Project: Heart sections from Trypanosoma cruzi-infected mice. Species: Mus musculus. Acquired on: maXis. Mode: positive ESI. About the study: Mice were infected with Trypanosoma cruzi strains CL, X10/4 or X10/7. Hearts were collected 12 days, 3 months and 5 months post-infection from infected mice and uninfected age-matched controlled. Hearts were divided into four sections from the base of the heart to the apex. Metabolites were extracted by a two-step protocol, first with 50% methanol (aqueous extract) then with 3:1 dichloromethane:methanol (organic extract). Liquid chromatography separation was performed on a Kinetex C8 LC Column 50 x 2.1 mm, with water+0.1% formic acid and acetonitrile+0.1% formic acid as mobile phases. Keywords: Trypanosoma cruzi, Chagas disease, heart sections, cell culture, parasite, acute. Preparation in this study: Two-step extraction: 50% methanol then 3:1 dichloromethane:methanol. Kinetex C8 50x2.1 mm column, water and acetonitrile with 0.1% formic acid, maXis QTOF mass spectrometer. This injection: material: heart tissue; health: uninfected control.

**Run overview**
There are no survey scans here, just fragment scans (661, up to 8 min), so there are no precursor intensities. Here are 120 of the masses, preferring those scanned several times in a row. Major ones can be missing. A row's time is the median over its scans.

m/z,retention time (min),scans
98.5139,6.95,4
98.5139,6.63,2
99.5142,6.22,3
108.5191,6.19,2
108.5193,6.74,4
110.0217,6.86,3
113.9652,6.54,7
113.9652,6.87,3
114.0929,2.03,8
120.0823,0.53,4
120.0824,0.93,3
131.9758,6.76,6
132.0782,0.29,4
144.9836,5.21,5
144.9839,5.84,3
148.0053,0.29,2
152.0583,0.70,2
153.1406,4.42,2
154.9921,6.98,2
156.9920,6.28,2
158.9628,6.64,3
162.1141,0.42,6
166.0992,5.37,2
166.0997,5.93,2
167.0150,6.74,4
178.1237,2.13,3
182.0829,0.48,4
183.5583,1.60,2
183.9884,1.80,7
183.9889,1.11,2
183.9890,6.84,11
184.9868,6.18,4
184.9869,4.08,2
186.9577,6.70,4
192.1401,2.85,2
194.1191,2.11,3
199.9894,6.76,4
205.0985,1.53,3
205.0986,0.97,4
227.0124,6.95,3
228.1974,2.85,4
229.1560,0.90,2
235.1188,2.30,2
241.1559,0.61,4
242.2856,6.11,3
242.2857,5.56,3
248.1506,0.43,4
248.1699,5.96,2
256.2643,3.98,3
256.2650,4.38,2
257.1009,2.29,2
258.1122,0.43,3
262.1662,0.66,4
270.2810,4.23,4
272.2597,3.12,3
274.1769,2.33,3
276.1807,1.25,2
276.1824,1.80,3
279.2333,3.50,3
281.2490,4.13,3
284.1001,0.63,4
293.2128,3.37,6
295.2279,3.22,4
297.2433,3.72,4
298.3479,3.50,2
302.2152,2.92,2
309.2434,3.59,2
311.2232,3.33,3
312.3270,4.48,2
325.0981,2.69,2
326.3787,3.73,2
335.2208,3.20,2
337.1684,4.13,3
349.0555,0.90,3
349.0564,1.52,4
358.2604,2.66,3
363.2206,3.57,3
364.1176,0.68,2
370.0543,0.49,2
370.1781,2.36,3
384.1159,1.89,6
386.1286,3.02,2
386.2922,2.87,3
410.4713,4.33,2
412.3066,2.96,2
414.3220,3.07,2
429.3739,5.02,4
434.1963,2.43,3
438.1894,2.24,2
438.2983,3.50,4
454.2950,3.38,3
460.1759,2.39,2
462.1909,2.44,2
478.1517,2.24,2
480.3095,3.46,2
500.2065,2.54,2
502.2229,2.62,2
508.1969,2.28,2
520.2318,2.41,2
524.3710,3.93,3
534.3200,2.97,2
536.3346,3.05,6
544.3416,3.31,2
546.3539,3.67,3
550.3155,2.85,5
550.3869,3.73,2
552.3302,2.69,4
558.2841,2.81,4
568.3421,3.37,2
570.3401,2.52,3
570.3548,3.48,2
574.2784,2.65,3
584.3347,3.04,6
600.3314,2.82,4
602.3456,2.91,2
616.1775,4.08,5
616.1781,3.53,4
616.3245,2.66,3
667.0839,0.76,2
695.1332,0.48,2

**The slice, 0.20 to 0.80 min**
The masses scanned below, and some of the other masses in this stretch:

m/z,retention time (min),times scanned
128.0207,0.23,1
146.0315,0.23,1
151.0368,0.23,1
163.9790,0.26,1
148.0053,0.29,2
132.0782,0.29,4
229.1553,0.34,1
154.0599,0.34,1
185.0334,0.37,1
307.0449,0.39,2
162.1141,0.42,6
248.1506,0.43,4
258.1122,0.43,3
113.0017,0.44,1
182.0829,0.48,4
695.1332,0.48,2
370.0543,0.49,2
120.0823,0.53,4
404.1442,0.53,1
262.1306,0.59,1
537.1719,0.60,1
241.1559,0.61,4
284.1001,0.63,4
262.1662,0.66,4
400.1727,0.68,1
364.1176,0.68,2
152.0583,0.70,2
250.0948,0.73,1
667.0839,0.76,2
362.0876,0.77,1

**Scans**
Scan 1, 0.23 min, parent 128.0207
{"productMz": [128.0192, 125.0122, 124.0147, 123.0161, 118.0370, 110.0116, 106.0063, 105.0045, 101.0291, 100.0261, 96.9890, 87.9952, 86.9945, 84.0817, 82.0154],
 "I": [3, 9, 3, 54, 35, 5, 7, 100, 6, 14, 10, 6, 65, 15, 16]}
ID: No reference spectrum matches. No formula scored well. Precursor loses CO to 100.0261, CH2O2 to 82.0154.

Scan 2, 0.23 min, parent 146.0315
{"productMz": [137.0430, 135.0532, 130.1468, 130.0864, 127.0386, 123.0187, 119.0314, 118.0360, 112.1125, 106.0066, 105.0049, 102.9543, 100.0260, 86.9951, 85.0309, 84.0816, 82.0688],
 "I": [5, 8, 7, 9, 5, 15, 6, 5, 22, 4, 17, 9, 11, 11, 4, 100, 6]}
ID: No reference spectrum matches. No formula scored well. Precursor loses CH2O2 to 100.0260.

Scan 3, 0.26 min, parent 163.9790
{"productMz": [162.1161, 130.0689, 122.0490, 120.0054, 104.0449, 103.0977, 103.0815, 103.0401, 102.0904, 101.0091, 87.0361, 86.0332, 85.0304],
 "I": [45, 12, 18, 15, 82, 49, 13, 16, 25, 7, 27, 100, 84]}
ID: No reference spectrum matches. No formula scored well.

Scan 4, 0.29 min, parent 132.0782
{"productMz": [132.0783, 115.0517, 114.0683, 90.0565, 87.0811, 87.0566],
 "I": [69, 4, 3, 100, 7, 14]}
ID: [M+H]+ of C4H9N3O2; best candidate, uncertain: Creatine, CN(CC(=O)O)C(=N)N. This scan alone may not settle the call.
Candidates for C4H9N3O2 [M+H]+, with the chance of each: Creatine, CN(CC(=O)O)C(=N)N (0.64); not listed (0.36)
Assigned peaks: m/z 87.0566 C3H7N2O+ (CH3NO lost); m/z 90.0565 C3H8NO2+ (CH2N2 lost); m/z 132.0783 C4H10N3O2+ (precursor)

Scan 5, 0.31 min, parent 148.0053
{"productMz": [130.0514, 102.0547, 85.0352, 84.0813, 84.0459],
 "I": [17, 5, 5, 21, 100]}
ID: Likely Homocysteic acid, NC(CCS(=O)(=O)O)C(=O)O (C4H9NO5S, [M+H-2H2O]+).
Candidates for C4H9NO5S [M+H-2H2O]+, with the chance of each: Homocysteic acid, NC(CCS(=O)(=O)O)C(=O)O (0.87); not listed (0.13)
Assigned peaks: m/z 84.0459 C4H6NO+ (O2S lost)

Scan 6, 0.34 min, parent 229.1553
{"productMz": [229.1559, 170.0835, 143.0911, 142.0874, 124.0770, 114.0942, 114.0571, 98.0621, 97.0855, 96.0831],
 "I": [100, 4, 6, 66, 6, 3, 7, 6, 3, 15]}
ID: [M]+ of C11H21N2O3; best candidate, uncertain: Tmap, CC(C(=O)N1CCCC1C(=O)[O-])[N+](C)(C)C.
Candidates, with the chance of each: Tmap, CC(C(=O)N1CCCC1C(=O)[O-])[N+](C)(C)C as [M]+ (0.69); C[N+](C)(C)CCC(=O)N1CCCC1C(=O)O as [M]+ (in silico) (0.03); not listed (0.28)
Assigned peaks: m/z 96.0831 C6H10N+; m/z 98.0621 C5H8NO+; m/z 114.0571 C5H8NO2+; m/z 114.0942 C6H12NO+; m/z 124.0770 C7H10NO+; m/z 142.0874 C7H12NO2+ (C4H9NO lost); m/z 170.0835 C8H12NO3+ (C3H9N lost); m/z 229.1559 C11H21N2O3+ (precursor)

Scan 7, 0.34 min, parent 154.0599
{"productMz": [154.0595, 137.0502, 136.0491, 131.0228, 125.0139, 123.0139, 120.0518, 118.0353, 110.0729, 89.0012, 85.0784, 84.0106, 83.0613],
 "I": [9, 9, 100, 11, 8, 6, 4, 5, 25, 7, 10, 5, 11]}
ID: Elutes with scan 4, and the two masses fit one molecule, C4H9N3O2, as [M+H]+ there and [M+Na]+ here. That would make the ion C4H9N3NaO2+.
Candidates for C4H9N3O2 [M+Na]+, with the chance of each: Creatine, CN(CC(=O)O)C(=N)N (0.37); triazinane-4-carboxylic acid, O=C(O)C1CCNNN1 (0.03); not listed (0.60)
Assigned peaks: m/z 83.0613 C4H7N2+ (H2NNaO2 lost); m/z 84.0106 C3H2NO2+; m/z 85.0784 C4H9N2+ (NNaO2 lost); m/z 136.0491 C4H7N3NaO+ (H2O lost); m/z 154.0595 C4H9N3NaO2+ (precursor)

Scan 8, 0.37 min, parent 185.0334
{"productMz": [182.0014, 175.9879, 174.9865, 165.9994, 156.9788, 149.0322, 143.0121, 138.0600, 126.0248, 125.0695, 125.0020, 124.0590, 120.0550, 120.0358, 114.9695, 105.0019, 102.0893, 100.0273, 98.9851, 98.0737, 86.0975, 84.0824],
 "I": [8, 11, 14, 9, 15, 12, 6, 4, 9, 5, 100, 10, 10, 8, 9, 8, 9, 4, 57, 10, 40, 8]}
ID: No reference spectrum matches. No formula scored well.

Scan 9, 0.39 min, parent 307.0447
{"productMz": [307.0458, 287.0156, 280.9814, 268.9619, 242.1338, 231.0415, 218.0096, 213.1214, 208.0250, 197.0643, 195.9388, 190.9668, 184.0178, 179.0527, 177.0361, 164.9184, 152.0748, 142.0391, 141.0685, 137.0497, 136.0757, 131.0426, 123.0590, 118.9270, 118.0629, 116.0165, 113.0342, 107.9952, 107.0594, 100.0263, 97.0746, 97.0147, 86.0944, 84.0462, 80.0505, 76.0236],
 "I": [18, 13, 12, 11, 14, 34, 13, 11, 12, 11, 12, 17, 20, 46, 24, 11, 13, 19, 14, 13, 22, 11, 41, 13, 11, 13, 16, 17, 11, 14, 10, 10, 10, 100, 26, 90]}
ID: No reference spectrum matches. No formula scored well. Small ions: 113.0342 C4H5N2O2+, 84.0462 C4H6NO+. Possible markers: 84.0462 (glutamate or glutamine fragment).

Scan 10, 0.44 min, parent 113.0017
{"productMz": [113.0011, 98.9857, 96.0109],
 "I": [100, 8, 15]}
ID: Ion formula probably CH6O4P+.

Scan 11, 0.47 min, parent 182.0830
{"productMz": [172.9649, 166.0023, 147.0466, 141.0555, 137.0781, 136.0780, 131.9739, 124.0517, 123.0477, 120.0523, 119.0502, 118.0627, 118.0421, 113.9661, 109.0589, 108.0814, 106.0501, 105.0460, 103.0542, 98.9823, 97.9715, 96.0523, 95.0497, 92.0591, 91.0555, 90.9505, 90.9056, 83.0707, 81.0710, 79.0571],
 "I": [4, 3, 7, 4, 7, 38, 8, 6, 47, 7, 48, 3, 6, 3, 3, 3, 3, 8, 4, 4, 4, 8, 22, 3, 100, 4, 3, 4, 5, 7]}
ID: Likely Tyrosine, NC(Cc1ccc(O)cc1)C(=O)O (C9H11NO3, [M+H]+). Class: Carboxylic acids and derivatives.
Candidates for C9H11NO3 [M+H]+, with the chance of each: Tyrosine, NC(Cc1ccc(O)cc1)C(=O)O (0.86); not listed (0.14)
Assigned peaks: m/z 81.0710 C6H9+; m/z 91.0555 C7H7+ benzyl/tropylium; m/z 95.0497 C6H7O+ (*c1ccc(O)cc1); m/z 119.0502 C8H7O+ (CH5NO2 lost); m/z 136.0780 C8H10NO+ tyrosine immonium; m/z 147.0466 C9H7O2+ (H2O + NH3 lost)

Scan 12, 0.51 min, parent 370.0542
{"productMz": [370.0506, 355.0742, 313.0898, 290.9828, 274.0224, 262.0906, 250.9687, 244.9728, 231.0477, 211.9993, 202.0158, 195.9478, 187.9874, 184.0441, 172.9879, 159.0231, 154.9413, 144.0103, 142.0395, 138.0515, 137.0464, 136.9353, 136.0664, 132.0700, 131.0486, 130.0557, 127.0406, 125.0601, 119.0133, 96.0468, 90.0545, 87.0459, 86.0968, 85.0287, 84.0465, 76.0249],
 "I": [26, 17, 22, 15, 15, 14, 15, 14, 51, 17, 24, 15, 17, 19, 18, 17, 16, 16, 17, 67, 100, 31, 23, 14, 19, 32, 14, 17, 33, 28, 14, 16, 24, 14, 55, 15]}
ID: Composition C10H14N5NaO7P+; not identified further. Another ion of the same compound would help confirm this.
Assigned peaks: m/z 84.0465 C4H6NO+; m/z 86.0968 C5H12N+; m/z 87.0459 C4H7O2+; m/z 96.0468 C5H6NO+; m/z 159.0231 C6H8O3P+; m/z 262.0906 C9H13N5NaO3+

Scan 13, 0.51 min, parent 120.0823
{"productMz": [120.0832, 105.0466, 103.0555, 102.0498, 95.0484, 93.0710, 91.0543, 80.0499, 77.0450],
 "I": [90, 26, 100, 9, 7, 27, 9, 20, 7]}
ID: Ion formula probably C8H10N+. This scan alone may not settle the call.
Assigned peaks: m/z 80.0499 C5H6N+ (C3H4 lost); m/z 91.0543 C7H7+ (CH3N lost); m/z 93.0710 C7H9+ (HCN lost); m/z 103.0555 C8H7+ (NH3 lost); m/z 120.0832 C8H10N+ (precursor)

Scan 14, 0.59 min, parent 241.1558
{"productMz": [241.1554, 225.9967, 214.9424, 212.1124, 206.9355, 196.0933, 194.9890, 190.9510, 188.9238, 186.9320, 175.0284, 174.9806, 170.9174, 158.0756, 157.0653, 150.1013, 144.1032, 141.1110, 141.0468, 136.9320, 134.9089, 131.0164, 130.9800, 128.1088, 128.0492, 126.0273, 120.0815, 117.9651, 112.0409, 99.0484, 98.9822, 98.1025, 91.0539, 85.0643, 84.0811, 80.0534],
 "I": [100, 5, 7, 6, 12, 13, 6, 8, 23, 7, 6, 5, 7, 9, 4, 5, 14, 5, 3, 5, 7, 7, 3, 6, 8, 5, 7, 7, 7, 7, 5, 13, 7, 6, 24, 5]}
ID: Ion formula probably C12H21N2O3+. This scan alone may not settle the call.

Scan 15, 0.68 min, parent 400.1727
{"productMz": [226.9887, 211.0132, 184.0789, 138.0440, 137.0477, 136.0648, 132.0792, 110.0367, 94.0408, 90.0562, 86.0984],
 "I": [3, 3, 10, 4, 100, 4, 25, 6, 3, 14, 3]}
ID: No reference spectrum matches. Ranked ion formulas (unconfirmed): C17H26N3O8+, score 0.12. Small ions: 90.0562 C3H8NO2+.

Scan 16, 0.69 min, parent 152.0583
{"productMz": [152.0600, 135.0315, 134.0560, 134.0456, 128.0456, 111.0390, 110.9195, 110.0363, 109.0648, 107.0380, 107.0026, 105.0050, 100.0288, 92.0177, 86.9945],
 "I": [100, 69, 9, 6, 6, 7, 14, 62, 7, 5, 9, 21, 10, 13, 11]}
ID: Composition C5H6N5O+; not identified further. Class: Imidazopyrimidines. This scan alone may not settle the call.
Assigned peaks: m/z 107.0380 C4H3N4+ (CH3NO lost); m/z 110.0363 C4H4N3O+ (CH2N2 lost); m/z 134.0456 C5H4N5+ (H2O lost); m/z 135.0315 C5H3N4O+ (NH3 lost); m/z 152.0600 C5H6N5O+ (precursor)

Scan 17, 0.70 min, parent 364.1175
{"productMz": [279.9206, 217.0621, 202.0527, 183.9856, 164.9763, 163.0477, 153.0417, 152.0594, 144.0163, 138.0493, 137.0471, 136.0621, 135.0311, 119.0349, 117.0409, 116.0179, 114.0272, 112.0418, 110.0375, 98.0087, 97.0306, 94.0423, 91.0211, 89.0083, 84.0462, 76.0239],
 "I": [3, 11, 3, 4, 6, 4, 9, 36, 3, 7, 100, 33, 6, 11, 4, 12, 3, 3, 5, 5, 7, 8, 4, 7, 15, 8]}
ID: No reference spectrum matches. Ranked ion formulas (unconfirmed): C13H22N3O7S+, score 0.09. Small ions: 84.0462 C4H6NO+. Possible markers: 84.0462 (glutamate or glutamine fragment).

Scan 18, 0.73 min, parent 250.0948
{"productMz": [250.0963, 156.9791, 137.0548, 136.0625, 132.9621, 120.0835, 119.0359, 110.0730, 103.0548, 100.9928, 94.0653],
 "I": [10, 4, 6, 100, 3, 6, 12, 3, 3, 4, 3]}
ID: Likely formula C10H11N5O3 ([M+H]+, ion C10H12N5O3+).
Candidates for C10H11N5O3 [M+H]+, with the chance of each: Nc1ncnc2c1ncn2C1OC(CO)C=C1O (0.10); Nc1ncnc2c1ncn2C1C=C(O)C(CO)O1 (in silico) (0.06); Nc1ncnc2c1ncn2C1OC(CO)C2OC21 (0.03); not listed (0.81)
Assigned peaks: m/z 119.0359 C5H3N4+; m/z 120.0835 C8H10N+; m/z 136.0625 C5H6N5+; m/z 250.0963 C10H12N5O3+ (precursor)

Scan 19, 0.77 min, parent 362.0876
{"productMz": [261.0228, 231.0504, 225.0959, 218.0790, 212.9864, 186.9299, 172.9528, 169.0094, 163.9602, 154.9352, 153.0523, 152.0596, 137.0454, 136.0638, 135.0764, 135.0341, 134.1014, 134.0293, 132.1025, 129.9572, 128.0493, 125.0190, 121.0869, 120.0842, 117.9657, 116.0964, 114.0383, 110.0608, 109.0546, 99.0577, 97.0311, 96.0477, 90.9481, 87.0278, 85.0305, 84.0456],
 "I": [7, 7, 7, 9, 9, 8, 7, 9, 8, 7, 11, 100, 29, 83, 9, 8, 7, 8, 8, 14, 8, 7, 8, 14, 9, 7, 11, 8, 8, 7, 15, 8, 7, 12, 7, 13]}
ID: Likely formula C11H16N5O7P ([M+H]+, ion C11H17N5O7P+). This scan alone may not settle the call.
Candidates for C11H16N5O7P [M+H]+, with the chance of each: COP(=O)(O)OCC1OC(n2cnc3c(N)ncnc32)C(O)C1O (0.16); 2'-O-methyladenosine 5'-monophosphate, COC1C(O)C(COP(=O)(O)O)OC1n1cnc2c(N)ncnc21 (0.07); COC1C(COP(=O)(O)O)OC(n2cnc3c(N)ncnc32)C1O (0.05); not listed (0.72)
Assigned peaks: m/z 84.0456 C4H6NO+; m/z 85.0305 C4H5O2+; m/z 97.0311 C5H5O2+; m/z 99.0577 C4H7N2O+; m/z 110.0608 C6H8NO+; m/z 121.0869 C5H13O3+; m/z 132.1025 C6H14NO2+; m/z 261.0228 C10H6N4O3P+

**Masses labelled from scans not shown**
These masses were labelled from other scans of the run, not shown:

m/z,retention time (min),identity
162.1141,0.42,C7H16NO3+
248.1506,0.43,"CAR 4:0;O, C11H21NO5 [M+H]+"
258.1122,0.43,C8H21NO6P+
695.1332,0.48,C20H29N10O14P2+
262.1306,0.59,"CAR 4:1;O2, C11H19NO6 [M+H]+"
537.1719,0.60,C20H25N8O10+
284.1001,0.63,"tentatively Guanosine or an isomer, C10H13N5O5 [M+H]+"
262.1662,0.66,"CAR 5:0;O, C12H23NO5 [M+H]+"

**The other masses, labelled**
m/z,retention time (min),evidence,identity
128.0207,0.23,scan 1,no label
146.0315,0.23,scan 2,no label
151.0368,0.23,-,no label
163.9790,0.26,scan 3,no label
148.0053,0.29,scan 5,"likely Homocysteic acid, C4H9NO5S [M+H-2H2O]+"
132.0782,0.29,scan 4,"tentatively Creatine, C4H9N3O2 [M+H]+"
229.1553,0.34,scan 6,"tentatively Tmap, C11H21N2O3 [M]+"
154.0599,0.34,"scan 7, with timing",probably [M+Na]+ of the molecule that gives 132.0782 (tentatively Creatine)
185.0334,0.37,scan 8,no label
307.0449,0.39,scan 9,no label
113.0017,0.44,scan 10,tentatively CH6O4P+
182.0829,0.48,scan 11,"likely Tyrosine, C9H11NO3 [M+H]+"
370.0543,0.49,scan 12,probably C10H14N5NaO7P+
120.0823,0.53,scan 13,tentatively C8H10N+
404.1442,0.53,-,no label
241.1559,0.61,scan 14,tentatively C12H21N2O3+
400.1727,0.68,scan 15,no label
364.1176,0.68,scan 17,no label
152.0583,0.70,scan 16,probably C5H6N5O+
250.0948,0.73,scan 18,probably C10H11N5O3 [M+H]+
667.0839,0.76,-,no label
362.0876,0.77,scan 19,probably C11H16N5O7P [M+H]+

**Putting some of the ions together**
- At 0.29 min, 2 masses probably come from one molecule, tentatively Creatine (C4H9N3O2): 132.0782 [M+H]+ and 154.0599 [M+Na]+.